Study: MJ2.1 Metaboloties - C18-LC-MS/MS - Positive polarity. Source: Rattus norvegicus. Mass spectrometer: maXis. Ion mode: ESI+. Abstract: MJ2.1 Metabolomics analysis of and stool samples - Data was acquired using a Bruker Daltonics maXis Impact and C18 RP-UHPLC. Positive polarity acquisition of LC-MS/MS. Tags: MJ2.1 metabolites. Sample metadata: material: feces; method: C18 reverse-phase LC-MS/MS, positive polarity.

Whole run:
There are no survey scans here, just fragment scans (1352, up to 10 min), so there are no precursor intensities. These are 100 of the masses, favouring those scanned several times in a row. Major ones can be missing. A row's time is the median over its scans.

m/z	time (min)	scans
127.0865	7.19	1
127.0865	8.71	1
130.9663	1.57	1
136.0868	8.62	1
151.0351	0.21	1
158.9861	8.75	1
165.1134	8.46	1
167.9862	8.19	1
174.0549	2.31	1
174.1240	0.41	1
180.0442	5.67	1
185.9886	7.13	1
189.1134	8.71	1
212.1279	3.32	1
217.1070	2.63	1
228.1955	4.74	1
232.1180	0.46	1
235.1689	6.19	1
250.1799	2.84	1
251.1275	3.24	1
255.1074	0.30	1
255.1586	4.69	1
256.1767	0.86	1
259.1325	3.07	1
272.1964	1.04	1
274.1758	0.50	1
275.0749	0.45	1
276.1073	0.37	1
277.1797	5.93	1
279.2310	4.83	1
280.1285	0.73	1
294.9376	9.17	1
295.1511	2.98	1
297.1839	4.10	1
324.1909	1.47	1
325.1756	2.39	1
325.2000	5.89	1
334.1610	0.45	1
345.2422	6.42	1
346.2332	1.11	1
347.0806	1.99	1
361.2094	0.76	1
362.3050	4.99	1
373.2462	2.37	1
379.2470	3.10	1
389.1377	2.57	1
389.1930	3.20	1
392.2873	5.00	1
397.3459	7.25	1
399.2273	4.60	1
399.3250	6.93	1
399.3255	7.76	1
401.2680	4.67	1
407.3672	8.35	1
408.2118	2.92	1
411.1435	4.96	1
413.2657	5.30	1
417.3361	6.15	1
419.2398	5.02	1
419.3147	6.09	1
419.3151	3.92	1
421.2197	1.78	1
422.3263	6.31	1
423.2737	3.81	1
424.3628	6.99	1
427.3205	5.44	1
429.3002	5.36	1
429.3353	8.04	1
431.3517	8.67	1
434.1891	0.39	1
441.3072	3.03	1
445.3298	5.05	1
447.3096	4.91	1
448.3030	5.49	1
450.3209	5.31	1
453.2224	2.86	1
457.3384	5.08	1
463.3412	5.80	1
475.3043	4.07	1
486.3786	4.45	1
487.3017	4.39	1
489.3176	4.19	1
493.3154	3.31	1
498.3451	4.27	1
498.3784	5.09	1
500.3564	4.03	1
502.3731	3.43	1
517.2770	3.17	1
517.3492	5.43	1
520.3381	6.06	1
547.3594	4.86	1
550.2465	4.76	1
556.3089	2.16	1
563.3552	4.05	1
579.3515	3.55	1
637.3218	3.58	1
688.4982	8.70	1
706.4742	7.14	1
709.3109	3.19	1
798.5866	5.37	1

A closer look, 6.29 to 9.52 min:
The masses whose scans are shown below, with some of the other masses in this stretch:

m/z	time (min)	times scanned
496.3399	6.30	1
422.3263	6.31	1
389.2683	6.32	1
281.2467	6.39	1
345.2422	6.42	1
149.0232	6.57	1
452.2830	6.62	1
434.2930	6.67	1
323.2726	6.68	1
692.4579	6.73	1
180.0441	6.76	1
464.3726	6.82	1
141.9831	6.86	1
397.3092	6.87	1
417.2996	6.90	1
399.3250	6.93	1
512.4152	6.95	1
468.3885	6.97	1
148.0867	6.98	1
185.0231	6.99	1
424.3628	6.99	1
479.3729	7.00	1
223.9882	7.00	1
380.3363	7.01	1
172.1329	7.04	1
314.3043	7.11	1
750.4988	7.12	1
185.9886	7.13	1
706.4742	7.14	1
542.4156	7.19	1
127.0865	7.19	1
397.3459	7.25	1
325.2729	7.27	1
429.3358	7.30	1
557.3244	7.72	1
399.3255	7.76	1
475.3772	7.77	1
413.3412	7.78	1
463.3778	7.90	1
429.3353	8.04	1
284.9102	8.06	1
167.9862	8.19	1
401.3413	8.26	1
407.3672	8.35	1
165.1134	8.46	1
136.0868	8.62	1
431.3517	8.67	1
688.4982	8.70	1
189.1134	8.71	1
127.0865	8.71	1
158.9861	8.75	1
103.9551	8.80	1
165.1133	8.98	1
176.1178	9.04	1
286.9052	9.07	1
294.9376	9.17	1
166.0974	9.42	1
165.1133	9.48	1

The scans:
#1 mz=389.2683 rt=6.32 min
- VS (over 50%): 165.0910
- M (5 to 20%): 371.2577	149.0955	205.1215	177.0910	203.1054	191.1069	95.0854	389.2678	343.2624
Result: Composition C24H37O4+; not identified further. Confidence 1.00.
Annotated peaks: m/z 95.0854 C7H11+; m/z 149.0955 C10H13O+; m/z 165.0910 C10H13O2+; m/z 177.0910 C11H13O2+; m/z 191.1069 C12H15O2+; m/z 205.1215 C13H17O2+; m/z 343.2624 C23H35O2+; m/z 371.2577 C24H35O3+; m/z 389.2678 C24H37O4+ precursor

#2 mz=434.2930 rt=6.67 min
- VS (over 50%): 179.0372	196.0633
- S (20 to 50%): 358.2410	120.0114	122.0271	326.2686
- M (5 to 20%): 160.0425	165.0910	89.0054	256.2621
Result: Likely formula C22H43NO5S ([M+H]+, ion C22H44NO5S+). Confidence 0.98. Likely class: Carboxylic acids and derivatives.
Annotated peaks: m/z 89.0054 C3H5OS+; m/z 120.0114 C3H6NO2S+; m/z 122.0271 C3H8NO2S+; m/z 160.0425 C6H10NO2S+; m/z 165.0910 C10H13O2+; m/z 179.0372 C6H11O4S+; m/z 196.0633 C6H14NO4S+; m/z 256.2621 C16H34NO+; m/z 326.2686 C19H36NO3+; m/z 358.2410 C19H36NO3S+
Chance of each structure for C22H43NO5S [M+H]+: CCCCCCCCCCCCCCCC(=O)NC(CSCC(O)CO)C(=O)O (50%); CCCCCCCCCCCCCCCC(=O)NC(CSC(CO)CO)C(=O)O (9%); other (41%)

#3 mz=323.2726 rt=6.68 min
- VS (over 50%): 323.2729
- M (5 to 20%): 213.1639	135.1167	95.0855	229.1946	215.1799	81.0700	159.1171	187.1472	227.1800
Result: Composition C24H35+; not identified further. Confidence 0.94.
Annotated peaks: m/z 81.0700 C6H9+; m/z 95.0855 C7H11+; m/z 135.1167 C10H15+; m/z 159.1171 C12H15+; m/z 187.1472 C14H19+; m/z 213.1639 C16H21+; m/z 215.1799 C16H23+; m/z 227.1800 C17H23+; m/z 229.1946 C17H25+; m/z 323.2729 C24H35+ precursor

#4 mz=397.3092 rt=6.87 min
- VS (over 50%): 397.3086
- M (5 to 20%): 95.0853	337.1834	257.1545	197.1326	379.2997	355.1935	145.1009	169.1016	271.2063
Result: Composition C27H41O2+; not identified further. Confidence 0.99.
Annotated peaks: m/z 95.0853 C7H11+; m/z 145.1009 C11H13+; m/z 169.1016 C13H13+; m/z 197.1326 C15H17+; m/z 257.1545 C17H21O2+; m/z 271.2063 C19H27O+; m/z 379.2997 C27H39O+; m/z 397.3086 C27H41O2+ precursor

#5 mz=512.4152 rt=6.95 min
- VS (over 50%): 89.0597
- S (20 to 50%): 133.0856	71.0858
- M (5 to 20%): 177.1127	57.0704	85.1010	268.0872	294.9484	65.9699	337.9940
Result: Likely Dodecylheptaglycol, CCCCCCCCCCCCOCCOCCOCCOCCOCCOCCOCCO or a close isomer (C26H54O8, [M+NH4]+). Confidence 0.72. Likely class: Organooxygen compounds.
Annotated peaks: m/z 57.0704 C4H9+; m/z 71.0858 C5H11+; m/z 85.1010 C6H13+; m/z 89.0597 C4H9O2+; m/z 133.0856 C6H13O3+; m/z 177.1127 C8H17O4+

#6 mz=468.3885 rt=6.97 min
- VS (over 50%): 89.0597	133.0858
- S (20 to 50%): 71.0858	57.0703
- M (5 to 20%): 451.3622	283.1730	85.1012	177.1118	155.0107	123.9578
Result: Tentatively Hexaethylene glycol monododecyl ether, CCCCCCCCCCCCOCCOCCOCCOCCOCCOCCO or a related isomer (C24H50O7, [M+NH4]+). Confidence 0.55.
Annotated peaks: m/z 57.0703 C4H9+; m/z 71.0858 C5H11+; m/z 85.1012 C6H13+; m/z 451.3622 C24H51O7+

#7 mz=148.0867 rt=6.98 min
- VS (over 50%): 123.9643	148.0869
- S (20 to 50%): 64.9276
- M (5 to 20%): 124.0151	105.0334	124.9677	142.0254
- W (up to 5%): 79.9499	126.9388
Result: Best ion formula, uncertain: C8H10N3+. This spectrum alone may not be enough to confirm it. Some main peaks are unassigned, so the spectrum may be mixed.

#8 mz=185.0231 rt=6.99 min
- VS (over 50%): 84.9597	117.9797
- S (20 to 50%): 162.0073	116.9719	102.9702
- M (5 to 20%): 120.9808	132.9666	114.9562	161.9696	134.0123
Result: Likely inorganic or metal-containing ion. Confidence 0.80.

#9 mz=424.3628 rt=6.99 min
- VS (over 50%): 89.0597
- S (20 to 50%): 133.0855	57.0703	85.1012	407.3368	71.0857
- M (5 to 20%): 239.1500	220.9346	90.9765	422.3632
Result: Tentatively Laureth-5, CCCCCCCCCCCCOCCOCCOCCOCCOCCO or a related isomer (C22H46O6, [M+NH4]+). Confidence 0.67.
Annotated peaks: m/z 57.0703 C4H9+; m/z 71.0857 C5H11+; m/z 85.1012 C6H13+; m/z 239.1500 C10H23O6+; m/z 407.3368 C22H47O6+

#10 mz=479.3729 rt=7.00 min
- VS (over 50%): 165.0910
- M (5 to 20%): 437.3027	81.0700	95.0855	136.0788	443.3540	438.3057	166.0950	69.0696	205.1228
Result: Best ion formula, uncertain: C29H51O5+. Confidence 0.66.
Annotated peaks: m/z 69.0696 C5H9+; m/z 81.0700 C6H9+; m/z 95.0855 C7H11+; m/z 165.0910 C10H13O2+; m/z 205.1228 C13H17O2+; m/z 443.3540 C29H47O3+

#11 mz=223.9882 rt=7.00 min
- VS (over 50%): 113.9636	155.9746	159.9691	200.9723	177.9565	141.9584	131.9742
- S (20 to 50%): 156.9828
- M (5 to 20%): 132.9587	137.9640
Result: Likely inorganic or metal-containing ion. Confidence 0.80.

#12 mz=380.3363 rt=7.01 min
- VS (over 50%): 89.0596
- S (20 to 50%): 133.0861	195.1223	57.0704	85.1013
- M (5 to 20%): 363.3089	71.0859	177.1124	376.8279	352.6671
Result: Likely 3,6,9,12-Tetraoxatetracosan-1-ol, CCCCCCCCCCCCOCCOCCOCCOCCO or a close isomer (C20H42O5, [M+NH4]+). Confidence 0.79. Likely class: Organooxygen compounds.
Annotated peaks: m/z 57.0704 C4H9+; m/z 71.0859 C5H11+; m/z 85.1013 C6H13+; m/z 195.1223 C8H19O5+; m/z 363.3089 C20H43O5+

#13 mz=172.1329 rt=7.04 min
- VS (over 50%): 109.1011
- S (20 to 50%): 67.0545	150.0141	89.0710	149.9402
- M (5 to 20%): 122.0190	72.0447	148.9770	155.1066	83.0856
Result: Likely formula C9H14O2 ([M+NH4]+, ion C9H18NO2+). Confidence 0.93.
Annotated peaks: m/z 67.0545 C5H7+; m/z 83.0856 C6H11+; m/z 109.1011 C8H13+; m/z 155.1066 C9H15O2+

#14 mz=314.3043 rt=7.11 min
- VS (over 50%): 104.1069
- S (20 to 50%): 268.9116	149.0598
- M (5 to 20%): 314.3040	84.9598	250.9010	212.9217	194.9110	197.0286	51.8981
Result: Best ion formula, uncertain: C19H40NO2+. Confidence 0.79.
Annotated peaks: m/z 104.1069 C5H14NO+; m/z 314.3040 C19H40NO2+ precursor
Chance of each structure for C19H39NO2 [M+H]+: N-[(2R)-1-hydroxy-3-methylbutan-2-yl]tetradecanamide, CCCCCCCCCCCCCC(=O)NC(CO)C(C)C (17%); 3-(dimethylamino)propyl tetradecanoate, CCCCCCCCCCCCCC(=O)OCCCN(C)C (10%); other (73%)

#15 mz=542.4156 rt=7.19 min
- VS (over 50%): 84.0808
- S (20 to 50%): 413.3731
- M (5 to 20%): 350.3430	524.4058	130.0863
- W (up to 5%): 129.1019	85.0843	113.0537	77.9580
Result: Likely formula C29H55N3O6 ([M+H]+, ion C29H56N3O6+). Confidence 0.99.
Annotated peaks: m/z 84.0808 C5H10N+; m/z 130.0863 C6H12NO2+; m/z 350.3430 C23H44NO+; m/z 413.3731 C24H49N2O3+; m/z 524.4058 C29H54N3O5+
Chance of each structure for C29H55N3O6 [M+H]+: CCCCCCCCCCCCCCCCCC(=O)NCCCCC(NC(=O)CCC(N)C(=O)O)C(=O)O (in silico) (13%); other (87%)

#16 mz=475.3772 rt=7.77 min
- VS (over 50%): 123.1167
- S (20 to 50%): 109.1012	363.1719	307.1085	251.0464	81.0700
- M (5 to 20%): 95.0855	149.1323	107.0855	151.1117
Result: Composition C30H51O4+; not identified further. Confidence 0.98.
Annotated peaks: m/z 81.0700 C6H9+; m/z 95.0855 C7H11+; m/z 107.0855 C8H11+; m/z 109.1012 C8H13+; m/z 123.1167 C9H15+; m/z 149.1323 C11H17+; m/z 151.1117 C10H15O+

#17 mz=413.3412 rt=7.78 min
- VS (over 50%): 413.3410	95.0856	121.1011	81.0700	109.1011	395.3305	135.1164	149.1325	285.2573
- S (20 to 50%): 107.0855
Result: Level 3: related to the [M+H-H2O]+ ion of 24(S)-hydroxycholesterol, CC(C)C(O)CCC(C)C1CCC2C3CC=C4CC(O)CCC4(C)C3CCC12C, with +CO (+27.9949 Da). Ion formula C28H45O2+. The scaffold is a hypothesis.
Annotated peaks: m/z 81.0700 C6H9+; m/z 95.0856 C7H11+; m/z 107.0855 C8H11+; m/z 109.1011 C8H13+; m/z 121.1011 C9H13+; m/z 135.1164 C10H15+; m/z 149.1325 C11H17+; m/z 285.2573 C21H33+; m/z 395.3305 C28H43O+; m/z 413.3410 C28H45O2+ precursor

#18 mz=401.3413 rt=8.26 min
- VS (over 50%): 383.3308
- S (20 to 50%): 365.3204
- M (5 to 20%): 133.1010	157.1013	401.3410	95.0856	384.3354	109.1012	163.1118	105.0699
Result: Composition C27H45O2+; not identified further. Confidence 1.00.
Annotated peaks: m/z 95.0856 C7H11+; m/z 105.0699 C8H9+; m/z 109.1012 C8H13+; m/z 133.1010 C10H13+; m/z 157.1013 C12H13+; m/z 163.1118 C11H15O+; m/z 365.3204 C27H41+; m/z 383.3308 C27H43O+; m/z 401.3410 C27H45O2+ precursor

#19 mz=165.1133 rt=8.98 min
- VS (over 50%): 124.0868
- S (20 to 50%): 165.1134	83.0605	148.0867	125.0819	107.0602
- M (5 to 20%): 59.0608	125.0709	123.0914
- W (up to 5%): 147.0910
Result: Composition C8H13N4+; not identified further. Confidence 1.00.
Annotated peaks: m/z 59.0608 C2H7N2+; m/z 83.0605 C4H7N2+; m/z 107.0602 C6H7N2+; m/z 123.0914 C7H11N2+; m/z 124.0868 C6H10N3+; m/z 125.0819 C5H9N4+; m/z 148.0867 C8H10N3+; m/z 165.1134 C8H13N4+ precursor

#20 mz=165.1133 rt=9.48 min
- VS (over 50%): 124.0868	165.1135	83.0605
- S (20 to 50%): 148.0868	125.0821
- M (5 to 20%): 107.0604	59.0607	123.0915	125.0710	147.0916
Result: Composition C8H13N4+; not identified further. Confidence 1.00.
Annotated peaks: m/z 59.0607 C2H7N2+; m/z 83.0605 C4H7N2+; m/z 107.0604 C6H7N2+; m/z 123.0915 C7H11N2+; m/z 124.0868 C6H10N3+; m/z 125.0821 C5H9N4+; m/z 148.0868 C8H10N3+; m/z 165.1135 C8H13N4+ precursor

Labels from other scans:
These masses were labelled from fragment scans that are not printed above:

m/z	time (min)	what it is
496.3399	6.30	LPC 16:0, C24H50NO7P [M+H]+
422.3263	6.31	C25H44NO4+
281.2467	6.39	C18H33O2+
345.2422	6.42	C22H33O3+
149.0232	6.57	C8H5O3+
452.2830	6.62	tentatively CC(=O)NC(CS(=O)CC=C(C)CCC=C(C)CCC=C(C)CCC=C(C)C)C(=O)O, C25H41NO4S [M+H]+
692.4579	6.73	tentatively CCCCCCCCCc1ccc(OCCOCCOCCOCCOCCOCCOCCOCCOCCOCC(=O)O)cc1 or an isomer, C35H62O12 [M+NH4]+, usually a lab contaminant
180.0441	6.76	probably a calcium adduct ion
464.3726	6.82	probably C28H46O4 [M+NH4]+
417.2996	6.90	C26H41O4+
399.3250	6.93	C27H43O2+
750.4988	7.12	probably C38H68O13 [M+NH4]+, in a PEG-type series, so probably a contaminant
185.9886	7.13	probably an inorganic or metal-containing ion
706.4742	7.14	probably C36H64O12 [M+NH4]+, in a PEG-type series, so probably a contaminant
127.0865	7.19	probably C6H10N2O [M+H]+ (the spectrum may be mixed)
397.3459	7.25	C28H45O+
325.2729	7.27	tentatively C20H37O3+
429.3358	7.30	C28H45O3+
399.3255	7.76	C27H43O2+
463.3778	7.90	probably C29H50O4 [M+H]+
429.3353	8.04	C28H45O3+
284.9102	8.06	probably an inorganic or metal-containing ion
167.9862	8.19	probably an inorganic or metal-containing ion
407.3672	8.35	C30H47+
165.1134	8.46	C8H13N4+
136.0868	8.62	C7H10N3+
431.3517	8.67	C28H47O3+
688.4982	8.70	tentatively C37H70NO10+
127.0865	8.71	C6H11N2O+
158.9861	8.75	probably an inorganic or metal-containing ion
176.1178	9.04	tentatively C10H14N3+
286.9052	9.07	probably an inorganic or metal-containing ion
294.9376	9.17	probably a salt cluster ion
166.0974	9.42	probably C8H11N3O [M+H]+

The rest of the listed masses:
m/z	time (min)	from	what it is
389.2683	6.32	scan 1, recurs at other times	C24H37O4+ (perhaps background, or a peak's tail)
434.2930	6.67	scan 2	probably C22H43NO5S [M+H]+
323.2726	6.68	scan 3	C24H35+
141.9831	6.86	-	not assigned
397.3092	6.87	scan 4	C27H41O2+
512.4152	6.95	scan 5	likely Dodecylheptaglycol or an isomer, C26H54O8 [M+NH4]+, usually a lab contaminant
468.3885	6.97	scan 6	tentatively Hexaethylene glycol monododecyl ether or an isomer, C24H50O7 [M+NH4]+, usually a lab contaminant
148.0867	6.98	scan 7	tentatively C8H10N3+ (the spectrum may be mixed)
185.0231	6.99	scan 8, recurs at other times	probably an inorganic or metal-containing ion (perhaps background, or a peak's tail)
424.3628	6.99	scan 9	tentatively Laureth-5 or an isomer, C22H46O6 [M+NH4]+, usually a lab contaminant
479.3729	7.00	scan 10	tentatively C29H51O5+
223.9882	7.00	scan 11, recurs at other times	probably an inorganic or metal-containing ion (perhaps background, or a peak's tail)
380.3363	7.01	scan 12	likely 3,6,9,12-Tetraoxatetracosan-1-ol or an isomer, C20H42O5 [M+NH4]+, usually a lab contaminant
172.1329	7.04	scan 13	probably C9H14O2 [M+NH4]+
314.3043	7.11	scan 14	tentatively C19H40NO2+
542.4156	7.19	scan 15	probably C29H55N3O6 [M+H]+
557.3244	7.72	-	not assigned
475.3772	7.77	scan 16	C30H51O4+
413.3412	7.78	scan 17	C28H45O2+
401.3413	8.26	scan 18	C27H45O2+
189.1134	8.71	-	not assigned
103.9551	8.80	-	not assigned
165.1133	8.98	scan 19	C8H13N4+
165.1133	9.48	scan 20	C8H13N4+